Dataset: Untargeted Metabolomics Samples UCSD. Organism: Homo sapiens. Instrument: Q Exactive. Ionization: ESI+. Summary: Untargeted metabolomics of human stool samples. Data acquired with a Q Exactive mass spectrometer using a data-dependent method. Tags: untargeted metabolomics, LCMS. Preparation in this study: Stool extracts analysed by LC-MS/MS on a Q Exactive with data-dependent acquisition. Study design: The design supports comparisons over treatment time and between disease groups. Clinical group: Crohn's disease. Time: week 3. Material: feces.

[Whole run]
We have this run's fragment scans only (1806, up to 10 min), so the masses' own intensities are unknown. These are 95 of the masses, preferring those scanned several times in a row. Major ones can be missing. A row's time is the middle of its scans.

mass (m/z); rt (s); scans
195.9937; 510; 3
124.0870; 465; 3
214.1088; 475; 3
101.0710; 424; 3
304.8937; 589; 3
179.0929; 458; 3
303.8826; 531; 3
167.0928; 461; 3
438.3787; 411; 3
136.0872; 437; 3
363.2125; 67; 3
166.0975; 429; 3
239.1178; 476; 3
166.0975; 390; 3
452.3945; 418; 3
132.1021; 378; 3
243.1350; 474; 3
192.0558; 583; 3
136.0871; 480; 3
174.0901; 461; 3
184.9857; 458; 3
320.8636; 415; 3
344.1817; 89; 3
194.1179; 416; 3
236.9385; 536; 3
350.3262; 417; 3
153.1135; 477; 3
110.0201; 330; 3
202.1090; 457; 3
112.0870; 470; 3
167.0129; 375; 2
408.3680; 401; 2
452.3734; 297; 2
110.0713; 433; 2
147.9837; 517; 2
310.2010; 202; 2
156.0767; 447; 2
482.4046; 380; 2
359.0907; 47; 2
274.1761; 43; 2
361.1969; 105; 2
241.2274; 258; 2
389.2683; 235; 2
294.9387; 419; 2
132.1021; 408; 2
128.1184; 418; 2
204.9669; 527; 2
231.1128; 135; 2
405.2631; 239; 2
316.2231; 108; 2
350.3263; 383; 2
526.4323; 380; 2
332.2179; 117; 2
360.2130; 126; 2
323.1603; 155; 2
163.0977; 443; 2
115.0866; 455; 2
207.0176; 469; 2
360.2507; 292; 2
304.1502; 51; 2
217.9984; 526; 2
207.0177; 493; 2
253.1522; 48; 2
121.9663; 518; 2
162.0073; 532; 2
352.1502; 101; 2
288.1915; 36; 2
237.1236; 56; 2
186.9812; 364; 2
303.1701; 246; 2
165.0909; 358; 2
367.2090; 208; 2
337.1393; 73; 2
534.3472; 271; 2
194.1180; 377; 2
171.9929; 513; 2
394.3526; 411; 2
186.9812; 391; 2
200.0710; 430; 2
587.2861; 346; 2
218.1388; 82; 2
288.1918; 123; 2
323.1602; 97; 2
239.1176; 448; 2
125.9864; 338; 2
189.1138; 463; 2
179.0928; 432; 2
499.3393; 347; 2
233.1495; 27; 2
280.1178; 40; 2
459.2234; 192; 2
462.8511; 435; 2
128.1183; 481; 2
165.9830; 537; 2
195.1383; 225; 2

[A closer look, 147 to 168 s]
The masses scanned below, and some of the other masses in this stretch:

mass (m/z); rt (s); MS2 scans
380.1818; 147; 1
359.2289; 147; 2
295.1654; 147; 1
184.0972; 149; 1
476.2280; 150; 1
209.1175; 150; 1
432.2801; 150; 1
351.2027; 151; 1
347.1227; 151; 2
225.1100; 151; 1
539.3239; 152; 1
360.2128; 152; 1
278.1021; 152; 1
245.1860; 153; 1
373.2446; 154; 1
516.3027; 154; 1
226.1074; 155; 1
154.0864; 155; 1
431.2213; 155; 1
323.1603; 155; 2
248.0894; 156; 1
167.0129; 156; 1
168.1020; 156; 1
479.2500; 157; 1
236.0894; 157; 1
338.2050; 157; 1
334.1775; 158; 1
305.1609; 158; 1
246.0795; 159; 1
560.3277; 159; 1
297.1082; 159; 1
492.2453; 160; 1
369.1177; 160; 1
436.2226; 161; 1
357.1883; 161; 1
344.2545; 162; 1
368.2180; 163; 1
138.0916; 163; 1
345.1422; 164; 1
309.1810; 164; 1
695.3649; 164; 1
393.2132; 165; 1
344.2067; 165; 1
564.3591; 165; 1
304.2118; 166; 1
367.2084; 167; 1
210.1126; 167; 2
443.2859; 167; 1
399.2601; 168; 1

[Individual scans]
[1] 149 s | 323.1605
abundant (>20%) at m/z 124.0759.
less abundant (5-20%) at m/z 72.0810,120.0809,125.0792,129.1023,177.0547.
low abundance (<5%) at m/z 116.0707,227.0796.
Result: Best ion formula, uncertain: C16H23N2O5+. This scan alone may not settle the call.
Peaks: m/z 177.0547 C10H9O3+ (loss of C6H14N2O2); m/z 129.1023 C6H13N2O+ (loss of C10H10O4); m/z 124.0759 C7H10NO+ (loss of C9H13NO4); m/z 120.0809 C8H10N+; m/z 72.0810 C4H10N+

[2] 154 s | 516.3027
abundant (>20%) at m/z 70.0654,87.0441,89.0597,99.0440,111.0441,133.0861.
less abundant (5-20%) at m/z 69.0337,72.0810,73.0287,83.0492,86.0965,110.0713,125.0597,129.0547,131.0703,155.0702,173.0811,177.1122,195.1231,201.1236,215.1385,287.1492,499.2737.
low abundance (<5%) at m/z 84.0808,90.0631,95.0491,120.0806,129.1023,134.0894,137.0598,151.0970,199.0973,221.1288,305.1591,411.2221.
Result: Best ion formula, uncertain: C22H46NO12+.
Peaks: m/z 195.1231 C8H19O5+; m/z 177.1122 C8H17O4+; m/z 173.0811 C8H13O4+; m/z 155.0702 C8H11O3+; m/z 151.0970 C6H15O4+; m/z 137.0598 C8H9O2+; m/z 133.0861 C6H13O3+; m/z 131.0703 C6H11O3+; m/z 129.0547 C6H9O3+; m/z 125.0597 C7H9O2+; m/z 111.0441 C6H7O2+; m/z 99.0440 C5H7O2+; m/z 95.0491 C6H7O+; m/z 89.0597 C4H9O2+; m/z 87.0441 C4H7O2+; m/z 83.0492 C5H7O+; m/z 73.0287 C3H5O2+; m/z 69.0337 C4H5O+

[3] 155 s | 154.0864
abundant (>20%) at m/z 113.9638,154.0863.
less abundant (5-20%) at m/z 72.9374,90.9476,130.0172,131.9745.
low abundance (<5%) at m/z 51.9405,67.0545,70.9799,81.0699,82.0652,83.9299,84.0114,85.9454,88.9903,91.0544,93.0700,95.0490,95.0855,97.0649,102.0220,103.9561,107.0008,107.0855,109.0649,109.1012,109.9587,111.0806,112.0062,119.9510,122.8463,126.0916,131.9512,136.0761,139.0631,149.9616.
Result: Best ion formula, uncertain: C8H12NO2+. This ion alone may not settle the call.

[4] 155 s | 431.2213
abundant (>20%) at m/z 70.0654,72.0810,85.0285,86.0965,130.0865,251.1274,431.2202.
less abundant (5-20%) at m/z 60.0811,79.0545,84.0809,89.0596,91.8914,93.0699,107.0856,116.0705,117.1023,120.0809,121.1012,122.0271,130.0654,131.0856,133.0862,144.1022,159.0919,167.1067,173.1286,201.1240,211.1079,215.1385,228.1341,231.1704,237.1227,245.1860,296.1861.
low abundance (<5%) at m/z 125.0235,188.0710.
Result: Fragments with one fitting formula: 173.1286 C8H17N2O2+, 167.1067 C10H15O2+, 159.0919 C10H11N2+, 144.1022 C7H14NO2+, 133.0862 C6H13O3+, 131.0856 C10H11+, 130.0865 C6H12NO2+, 130.0654 C9H8N+, 121.1012 C9H13+, 120.0809 C8H10N+, 117.1023 C5H13N2O+, 116.0705 C5H10NO2+, 107.0856 C8H11+, 93.0699 C7H9+, 89.0596 C4H9O2+, 86.0965 C5H12N+, 85.0285 C4H5O2+, 84.0809 C5H10N+, 79.0545 C6H7+, 72.0810 C4H10N+, 70.0654 C4H8N+, 60.0811 C3H10N+. Possible markers: 86.0965 (leucine or isoleucine immonium), 85.0285 (the acylcarnitine marker), 70.0654 (proline immonium). Ranked ion formulas (unconfirmed): C20H35N2O6S+ 0.25. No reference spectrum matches.

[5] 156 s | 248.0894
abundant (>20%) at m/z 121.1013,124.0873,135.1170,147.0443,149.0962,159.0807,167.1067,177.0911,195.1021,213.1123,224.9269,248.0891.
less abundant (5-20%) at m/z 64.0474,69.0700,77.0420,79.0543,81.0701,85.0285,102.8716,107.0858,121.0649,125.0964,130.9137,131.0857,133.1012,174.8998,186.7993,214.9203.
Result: Best ion formula, uncertain: C11H15NNaO4+. This ion alone may not settle the call.
Peaks: m/z 248.0891 precursor; m/z 195.1021 C11H15O3+ (loss of NNaO); m/z 177.0911 C11H13O2+ (loss of H2NNaO2); m/z 167.1067 C10H15O2+ (loss of CNNaO2); m/z 159.0807 C11H11O+; m/z 149.0962 C10H13O+ (loss of CH2NNaO3); m/z 147.0443 C9H7O2+; m/z 135.1170 C10H15+ (loss of CNNaO4); m/z 133.1012 C10H13+ (loss of CH2NNaO4); m/z 131.0857 C10H11+ (loss of CH4NNaO4); m/z 125.0964 C8H13O+ (loss of C3H2NNaO3); m/z 121.1013 C9H13+ (loss of C2H2NNaO4); m/z 121.0649 C8H9O+ (loss of C3H6NNaO3); m/z 107.0858 C8H11+ (loss of C3H4NNaO4); m/z 85.0285 C4H5O2+ (loss of C7H10NNaO2); m/z 81.0701 C6H9+ (loss of C5H6NNaO4); m/z 79.0543 C6H7+ (loss of C5H8NNaO4); m/z 69.0700 C5H9+ (loss of C6H6NNaO4)

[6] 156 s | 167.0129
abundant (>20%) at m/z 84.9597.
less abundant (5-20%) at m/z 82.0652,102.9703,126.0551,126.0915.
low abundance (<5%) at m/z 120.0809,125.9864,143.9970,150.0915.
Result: Reads as inorganic or metal-containing ion.

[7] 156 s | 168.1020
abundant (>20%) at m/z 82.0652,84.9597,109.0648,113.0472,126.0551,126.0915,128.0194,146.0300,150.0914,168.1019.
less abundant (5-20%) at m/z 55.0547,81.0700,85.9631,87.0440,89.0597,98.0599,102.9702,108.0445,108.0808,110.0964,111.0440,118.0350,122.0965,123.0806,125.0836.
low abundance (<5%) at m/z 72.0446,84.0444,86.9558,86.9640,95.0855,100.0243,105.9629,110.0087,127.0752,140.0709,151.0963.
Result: The ion is C9H14NO2+.
Peaks: m/z 168.1019 precursor; m/z 150.0914 C9H12NO+ (loss of H2O); m/z 140.0709 C7H10NO2+ (loss of C2H4); m/z 126.0915 C7H12NO+ (loss of C2H2O); m/z 126.0551 C6H8NO2+ (loss of C3H6); m/z 123.0806 C8H11O+ (loss of CH3NO); m/z 122.0965 C8H12N+ (loss of CH2O2); m/z 111.0440 C6H7O2+ (loss of C3H7N); m/z 110.0964 C7H12N+ (loss of C2H2O2); m/z 109.0648 C7H9O+ (loss of C2H5NO); m/z 108.0808 C7H10N+ (loss of C2H4O2); m/z 108.0445 C6H6NO+ (loss of C3H8O); m/z 98.0599 C5H8NO+ (loss of C4H6O); m/z 95.0855 C7H11+ (loss of C2H3NO2); m/z 87.0440 C4H7O2+ (loss of C5H7N); m/z 84.0444 C4H6NO+ (loss of C5H8O); m/z 82.0652 C5H8N+ (loss of C4H6O2); m/z 81.0700 C6H9+ (loss of C3H5NO2); m/z 72.0446 C3H6NO+ (loss of C6H8O); m/z 55.0547 C4H7+ (loss of C5H7NO2)

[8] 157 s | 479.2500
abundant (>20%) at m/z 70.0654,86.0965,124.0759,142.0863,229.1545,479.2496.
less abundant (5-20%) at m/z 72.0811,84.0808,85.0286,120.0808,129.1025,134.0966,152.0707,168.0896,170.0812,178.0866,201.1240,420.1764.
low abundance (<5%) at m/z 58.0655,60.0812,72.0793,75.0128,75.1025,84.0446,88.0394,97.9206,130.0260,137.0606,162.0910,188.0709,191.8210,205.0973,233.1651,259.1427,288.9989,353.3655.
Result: Best ion formula, uncertain: C23H35N4O7+. The call may need more than this one scan.
Peaks: m/z 479.2496 precursor; m/z 420.1764 C20H26N3O7+ (loss of C3H9N); m/z 229.1545 C11H21N2O3+; m/z 205.0973 C11H13N2O2+; m/z 201.1240 C9H17N2O3+; m/z 188.0709 C11H10NO2+; m/z 178.0866 C10H12NO2+; m/z 170.0812 C8H12NO3+; m/z 168.0896 C8H12N2O2+•; m/z 162.0910 C10H12NO+; m/z 152.0707 C8H10NO2+; m/z 142.0863 C7H12NO2+; m/z 137.0606 C8H9O2+; m/z 134.0966 C9H12N+; m/z 129.1025 C6H13N2O+; m/z 124.0759 C7H10NO+; m/z 120.0808 C8H10N+; m/z 88.0394 C3H6NO2+; m/z 86.0965 C5H12N+; m/z 85.0286 C4H5O2+; m/z 84.0808 C5H10N+; m/z 84.0446 C4H6NO+; m/z 72.0811 C4H10N+; m/z 70.0654 C4H8N+; m/z 60.0812 C3H10N+; m/z 58.0655 C3H8N+

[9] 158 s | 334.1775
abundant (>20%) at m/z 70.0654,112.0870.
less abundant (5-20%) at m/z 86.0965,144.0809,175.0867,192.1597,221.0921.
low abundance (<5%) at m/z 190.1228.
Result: Best ion formula, uncertain: C17H24N3O4+.
Peaks: m/z 221.0921 C11H13N2O3+ (loss of C6H11NO); m/z 175.0867 C10H11N2O+ (loss of C7H13NO3); m/z 144.0809 C10H10N+ (loss of C7H14N2O4); m/z 112.0870 C5H10N3+; m/z 86.0965 C5H12N+; m/z 70.0654 C4H8N+

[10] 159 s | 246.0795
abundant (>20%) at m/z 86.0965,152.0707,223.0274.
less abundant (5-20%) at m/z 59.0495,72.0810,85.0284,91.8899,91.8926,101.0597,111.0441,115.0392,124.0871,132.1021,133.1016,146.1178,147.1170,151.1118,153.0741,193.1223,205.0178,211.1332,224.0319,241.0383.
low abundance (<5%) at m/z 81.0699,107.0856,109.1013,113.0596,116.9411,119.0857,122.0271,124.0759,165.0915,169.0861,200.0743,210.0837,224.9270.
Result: Best ion formula, uncertain: C10H16NO4S+. This ion alone may not settle the call.
Peaks: m/z 169.0861 C9H13O3+ (loss of CH3NOS); m/z 152.0707 C8H10NO2+ (loss of C2H6O2S); m/z 151.1118 C10H15O+ (loss of HNO3S); m/z 146.1178 C7H16NO2+ (loss of C3O2S); m/z 133.1016 C10H13+ (loss of H3NO4S); m/z 132.1021 C6H14NO2+ (loss of C4H2O2S); m/z 124.0759 C7H10NO+ (loss of C3H6O3S); m/z 122.0271 C3H8NO2S+ (loss of C7H8O2); m/z 119.0857 C9H11+ (loss of CH5NO4S); m/z 115.0392 C5H7O3+ (loss of C5H9NOS); m/z 113.0596 C6H9O2+ (loss of C4H7NO2S); m/z 111.0441 C6H7O2+ (loss of C4H9NO2S); m/z 101.0597 C5H9O2+ (loss of C5H7NO2S); m/z 86.0965 C5H12N+ (loss of C5H4O4S); m/z 85.0284 C4H5O2+ (loss of C6H11NO2S); m/z 81.0699 C6H9+ (loss of C4H7NO4S); m/z 72.0810 C4H10N+ (loss of C6H6O4S); m/z 59.0495 C3H7O+ (loss of C7H9NO3S)

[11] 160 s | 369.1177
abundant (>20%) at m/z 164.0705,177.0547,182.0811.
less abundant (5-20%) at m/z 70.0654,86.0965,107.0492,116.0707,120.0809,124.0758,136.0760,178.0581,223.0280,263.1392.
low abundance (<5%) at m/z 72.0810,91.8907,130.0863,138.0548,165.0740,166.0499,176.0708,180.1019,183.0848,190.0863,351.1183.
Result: Fragments with one fitting formula: 136.0760 C8H10NO+, 124.0758 C7H10NO+, 120.0809 C8H10N+, 116.0707 C5H10NO2+, 107.0492 C7H7O+, 86.0965 C5H12N+, 70.0654 C4H8N+. No formula scored well. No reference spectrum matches.

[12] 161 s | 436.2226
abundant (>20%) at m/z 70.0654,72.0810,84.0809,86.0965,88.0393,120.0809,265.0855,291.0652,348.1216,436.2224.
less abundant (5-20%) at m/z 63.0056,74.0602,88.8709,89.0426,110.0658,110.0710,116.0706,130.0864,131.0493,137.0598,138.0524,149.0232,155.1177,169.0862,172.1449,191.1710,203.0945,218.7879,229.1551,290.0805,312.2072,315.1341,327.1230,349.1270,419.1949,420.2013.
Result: Best ion formula, uncertain: C25H30N3O4+.
Peaks: m/z 436.2224 precursor; m/z 315.1341 C17H19N2O4+ (loss of C8H11N); m/z 312.2072 C19H26N3O+ (loss of C6H4O3); m/z 291.0652 C18H11O4+ (loss of C7H19N3); m/z 290.0805 C18H12NO3+ (loss of C7H18N2O); m/z 265.0855 C17H13O3+ (loss of C8H17N3O); m/z 229.1551 C11H21N2O3+; m/z 203.0945 C12H13NO2+•; m/z 172.1449 C8H18N3O+; m/z 169.0862 C9H13O3+; m/z 155.1177 C8H15N2O+; m/z 149.0232 C8H5O3+; m/z 137.0598 C8H9O2+; m/z 131.0493 C9H7O+; m/z 130.0864 C6H12NO2+; m/z 120.0809 C8H10N+; m/z 116.0706 C5H10NO2+; m/z 110.0710 C5H8N3+; m/z 88.0393 C3H6NO2+; m/z 86.0965 C5H12N+; m/z 84.0809 C5H10N+; m/z 74.0602 C3H8NO+; m/z 72.0810 C4H10N+; m/z 70.0654 C4H8N+

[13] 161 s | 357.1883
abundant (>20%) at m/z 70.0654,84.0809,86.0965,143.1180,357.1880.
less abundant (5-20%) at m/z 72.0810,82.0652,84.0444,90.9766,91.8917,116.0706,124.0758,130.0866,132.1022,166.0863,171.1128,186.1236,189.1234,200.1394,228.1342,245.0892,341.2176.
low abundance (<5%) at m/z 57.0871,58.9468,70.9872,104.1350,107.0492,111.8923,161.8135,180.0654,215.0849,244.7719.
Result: Fragments with one fitting formula: 171.1128 C8H15N2O2+, 166.0863 C9H12NO2+, 143.1180 C7H15N2O+, 132.1022 C6H14NO2+, 130.0866 C6H12NO2+, 124.0758 C7H10NO+, 116.0706 C5H10NO2+, 107.0492 C7H7O+, 86.0965 C5H12N+, 84.0809 C5H10N+, 84.0444 C4H6NO+, 82.0652 C5H8N+, 72.0810 C4H10N+, 70.0654 C4H8N+. Possible markers: 86.0965 (leucine or isoleucine immonium), 84.0809 (lysine or pipecolate immonium), 70.0654 (proline immonium). Ranked ion formulas (unconfirmed): C14H25N6O5+ 0.16. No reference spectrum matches.

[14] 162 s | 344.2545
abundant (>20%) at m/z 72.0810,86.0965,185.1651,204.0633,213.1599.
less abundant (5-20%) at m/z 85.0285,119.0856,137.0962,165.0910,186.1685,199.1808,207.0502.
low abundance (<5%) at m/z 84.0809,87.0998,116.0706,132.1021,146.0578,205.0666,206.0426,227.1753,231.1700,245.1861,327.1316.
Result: Likely formula C17H33N3O4 ([M+H]+, ion C17H34N3O4+).
Peaks: m/z 245.1861 C12H25N2O3+ (loss of C5H9NO); m/z 231.1700 C11H23N2O3+ (loss of C6H11NO); m/z 213.1599 C11H21N2O2+ (loss of C6H13NO2); m/z 199.1808 C11H23N2O+ (loss of C6H11NO3); m/z 185.1651 C10H21N2O+ (loss of C7H13NO3); m/z 165.0910 C10H13O2+; m/z 137.0962 C9H13O+; m/z 119.0856 C9H11+; m/z 116.0706 C5H10NO2+; m/z 86.0965 C5H12N+; m/z 85.0285 C4H5O2+; m/z 72.0810 C4H10N+

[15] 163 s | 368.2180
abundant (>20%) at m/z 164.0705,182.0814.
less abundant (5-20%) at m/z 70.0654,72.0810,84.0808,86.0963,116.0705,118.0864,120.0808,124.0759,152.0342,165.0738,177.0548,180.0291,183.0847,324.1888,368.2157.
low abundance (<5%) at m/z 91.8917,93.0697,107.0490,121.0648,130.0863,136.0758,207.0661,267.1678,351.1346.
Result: Best ion formula, uncertain: C18H30N3O5+. This ion alone may not settle the call.
Peaks: m/z 368.2157 precursor; m/z 182.0814 C9H12NO3+ (loss of C9H18N2O2); m/z 180.0291 C8H6NO4+ (loss of C10H24N2O); m/z 177.0548 C10H9O3+ (loss of C8H21N3O2); m/z 164.0705 C9H10NO2+; m/z 152.0342 C7H6NO3+; m/z 136.0758 C8H10NO+; m/z 124.0759 C7H10NO+; m/z 120.0808 C8H10N+; m/z 118.0864 C5H12NO2+; m/z 116.0705 C5H10NO2+; m/z 86.0963 C5H12N+; m/z 84.0808 C5H10N+; m/z 72.0810 C4H10N+; m/z 70.0654 C4H8N+

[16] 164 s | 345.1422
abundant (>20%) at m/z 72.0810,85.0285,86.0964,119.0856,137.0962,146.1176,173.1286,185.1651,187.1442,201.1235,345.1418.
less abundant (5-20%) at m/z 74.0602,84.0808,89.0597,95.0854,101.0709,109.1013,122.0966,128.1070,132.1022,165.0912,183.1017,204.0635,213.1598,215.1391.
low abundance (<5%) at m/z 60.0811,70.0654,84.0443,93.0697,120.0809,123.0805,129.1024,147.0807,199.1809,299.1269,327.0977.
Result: The ion is C16H22N2NaO5+. This ion alone may not settle the call.
Peaks: m/z 345.1418 precursor; m/z 215.1391 C10H19N2O3+ (loss of C6H3NaO2); m/z 204.0635 C9H11NNaO3+ (loss of C7H11NO2); m/z 201.1235 C9H17N2O3+ (loss of C7H5NaO2); m/z 187.1442 C9H19N2O2+ (loss of C7H3NaO3); m/z 183.1017 C10H15O3+ (loss of C6H7N2NaO2); m/z 173.1286 C8H17N2O2+ (loss of C8H5NaO3); m/z 165.0912 C10H13O2+ (loss of C6H9N2NaO3); m/z 147.0807 C10H11O+ (loss of C6H11N2NaO4); m/z 146.1176 C7H16NO2+ (loss of C9H6NNaO3); m/z 137.0962 C9H13O+; m/z 132.1022 C6H14NO2+; m/z 129.1024 C6H13N2O+; m/z 128.1070 C7H14NO+; m/z 123.0805 C8H11O+; m/z 122.0966 C8H12N+; m/z 119.0856 C9H11+; m/z 109.1013 C8H13+; m/z 101.0709 C4H9N2O+; m/z 95.0854 C7H11+; m/z 89.0597 C4H9O2+; m/z 86.0964 C5H12N+; m/z 85.0285 C4H5O2+; m/z 84.0808 C5H10N+; m/z 84.0443 C4H6NO+; m/z 74.0602 C3H8NO+; m/z 72.0810 C4H10N+; m/z 60.0811 C3H10N+

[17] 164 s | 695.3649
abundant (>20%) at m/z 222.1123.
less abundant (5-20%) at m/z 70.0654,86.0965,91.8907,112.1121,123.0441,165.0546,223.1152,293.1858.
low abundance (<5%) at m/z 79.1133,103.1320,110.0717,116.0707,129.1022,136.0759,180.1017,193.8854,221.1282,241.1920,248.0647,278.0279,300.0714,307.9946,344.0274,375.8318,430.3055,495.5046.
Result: [M+H]+ of C37H50N4O9; a weak lead is NCCCN(CCCCN(CCCNC(=O)CCc1ccc(O)c(O)c1)C(=O)CCc1ccc(O)c(O)c1)C(=O)CCc1ccc(O)c(O)c1 or something close to it.
Peaks: m/z 293.1858 C16H25N2O3+; m/z 222.1123 C12H16NO3+; m/z 180.1017 C10H14NO2+; m/z 165.0546 C9H9O3+; m/z 123.0441 C7H7O2+; m/z 112.1121 C7H14N+; m/z 110.0717 C5H8N3+; m/z 86.0965 C5H12N+; m/z 70.0654 C4H8N+
Candidates for C37H50N4O9 [M+H]+, with the chance of each: NCCCN(CCCCN(CCCNC(=O)CCc1ccc(O)c(O)c1)C(=O)CCc1ccc(O)c(O)c1)C(=O)CCc1ccc(O)c(O)c1: 21%; O=C(CCc1ccc(O)c(O)c1)NCCCNCCCCN(CCCNC(=O)CCc1ccc(O)c(O)c1)C(=O)CCc1ccc(O)c(O)c1 (in silico): 12%; NCCCNCCCCNCCC(C(=O)CCc1ccc(O)c(O)c1)N(C(=O)CCc1ccc(O)c(O)c1)C(=O)CCc1ccc(O)c(O)c1: 4%; something else: 63%

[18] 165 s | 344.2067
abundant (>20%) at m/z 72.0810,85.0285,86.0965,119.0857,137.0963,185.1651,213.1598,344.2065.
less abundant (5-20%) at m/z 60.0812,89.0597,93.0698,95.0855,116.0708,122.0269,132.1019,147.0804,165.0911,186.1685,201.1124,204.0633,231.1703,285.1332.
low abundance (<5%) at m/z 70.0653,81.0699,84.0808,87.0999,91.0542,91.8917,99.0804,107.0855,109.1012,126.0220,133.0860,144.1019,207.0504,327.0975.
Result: Lipid: CAR 10:2;O2 (C17H29NO6, [M+H]+).
Peaks: m/z 344.2065 precursor; m/z 285.1332 C14H21O6+ (loss of C3H9N); m/z 201.1124 C10H17O4+ (loss of C7H13NO2); m/z 165.0911 C10H13O2+ (loss of C7H17NO4); m/z 147.0804 C10H11O+; m/z 144.1019 C7H14NO2+; m/z 137.0963 C9H13O+; m/z 133.0860 C6H13O3+; m/z 132.1019 C6H14NO2+; m/z 119.0857 C9H11+; m/z 116.0708 C5H10NO2+; m/z 95.0855 C7H11+; m/z 93.0698 C7H9+; m/z 89.0597 C4H9O2+; m/z 86.0965 C5H12N+; m/z 85.0285 C4H5O2+; m/z 84.0808 C5H10N+; m/z 81.0699 C6H9+; m/z 72.0810 C4H10N+; m/z 70.0653 C4H8N+; m/z 60.0812 C3H10N+

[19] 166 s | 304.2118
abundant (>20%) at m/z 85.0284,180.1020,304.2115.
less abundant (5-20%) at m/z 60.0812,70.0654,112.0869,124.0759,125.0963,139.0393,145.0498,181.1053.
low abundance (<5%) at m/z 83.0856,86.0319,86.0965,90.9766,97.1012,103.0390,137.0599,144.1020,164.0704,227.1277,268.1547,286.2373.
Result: Fragments are those of a acylcarnitine. Mass fits CAR 8:0;O, C15H29NO5, as [M+H]+. The places of the oxygens and of any double bond are not determined.
Peaks: m/z 304.2115 precursor; m/z 227.1277 C12H19O4+; m/z 145.0498 C6H9O4+ (loss of C9H21NO); m/z 144.1020 C7H14NO2+ (loss of C8H16O3); m/z 139.0393 C7H7O3+; m/z 125.0963 C8H13O+ (loss of C7H17NO4); m/z 124.0759 C7H10NO+; m/z 97.1012 C7H13+; m/z 85.0284 C4H5O2+; m/z 70.0654 C4H8N+; m/z 60.0812 C3H10N+

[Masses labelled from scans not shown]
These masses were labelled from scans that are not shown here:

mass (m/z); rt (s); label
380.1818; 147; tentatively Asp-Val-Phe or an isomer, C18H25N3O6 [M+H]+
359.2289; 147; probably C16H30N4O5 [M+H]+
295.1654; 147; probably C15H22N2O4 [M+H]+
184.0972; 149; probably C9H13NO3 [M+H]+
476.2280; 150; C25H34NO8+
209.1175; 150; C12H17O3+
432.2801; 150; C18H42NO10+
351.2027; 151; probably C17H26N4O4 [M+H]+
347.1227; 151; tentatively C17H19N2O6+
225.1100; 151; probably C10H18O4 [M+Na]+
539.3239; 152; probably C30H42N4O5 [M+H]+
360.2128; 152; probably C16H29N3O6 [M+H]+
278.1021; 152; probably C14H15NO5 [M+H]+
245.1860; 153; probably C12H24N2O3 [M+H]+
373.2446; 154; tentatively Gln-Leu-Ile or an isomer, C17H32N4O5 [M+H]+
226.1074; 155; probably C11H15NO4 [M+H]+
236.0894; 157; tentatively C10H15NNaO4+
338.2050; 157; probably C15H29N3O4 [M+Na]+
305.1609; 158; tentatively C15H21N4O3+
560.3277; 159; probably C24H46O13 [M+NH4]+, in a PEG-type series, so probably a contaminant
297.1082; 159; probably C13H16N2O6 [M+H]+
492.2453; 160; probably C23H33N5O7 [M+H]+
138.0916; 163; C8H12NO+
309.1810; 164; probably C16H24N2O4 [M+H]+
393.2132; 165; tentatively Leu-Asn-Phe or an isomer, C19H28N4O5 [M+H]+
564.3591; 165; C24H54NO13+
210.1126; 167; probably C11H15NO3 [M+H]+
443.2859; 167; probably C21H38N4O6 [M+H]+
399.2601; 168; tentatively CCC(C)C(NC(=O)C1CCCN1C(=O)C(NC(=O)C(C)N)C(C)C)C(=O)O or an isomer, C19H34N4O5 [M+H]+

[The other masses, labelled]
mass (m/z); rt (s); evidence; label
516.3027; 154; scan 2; tentatively C22H46NO12+, in a PEG-type series, so probably a contaminant
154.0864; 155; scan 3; tentatively C8H12NO2+
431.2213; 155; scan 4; unassigned
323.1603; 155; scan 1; tentatively C16H23N2O5+
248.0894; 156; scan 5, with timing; probably [M+Na]+ of the molecule that gives 226.1074 (C11H15NO4)
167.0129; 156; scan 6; probably an inorganic or metal-containing ion
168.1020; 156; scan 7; C9H14NO2+
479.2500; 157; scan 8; tentatively C23H35N4O7+
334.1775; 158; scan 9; tentatively C17H24N3O4+
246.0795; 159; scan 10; tentatively C10H16NO4S+
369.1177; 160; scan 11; unassigned
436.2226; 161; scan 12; tentatively C25H30N3O4+
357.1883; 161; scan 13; unassigned
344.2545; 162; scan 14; probably C17H33N3O4 [M+H]+
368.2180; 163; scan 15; tentatively C18H30N3O5+
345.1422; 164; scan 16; probably C16H22N2NaO5+
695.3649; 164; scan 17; tentatively NCCCN(CCCCN(CCCNC(=O)CCc1ccc(O)c(O)c1)C(=O)CCc1ccc(O)c(O)c1)C(=O)CCc1ccc(O)c(O)c1 or an isomer, C37H50N4O9 [M+H]+
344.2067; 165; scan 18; CAR 10:2;O2, C17H29NO6 [M+H]+
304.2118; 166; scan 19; CAR 8:0;O, C15H29NO5 [M+H]+
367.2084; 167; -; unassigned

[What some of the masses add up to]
- At 155 s, 2 masses probably come from one molecule, C11H15NO4: 226.1074 [M+H]+ and 248.0894 [M+Na]+.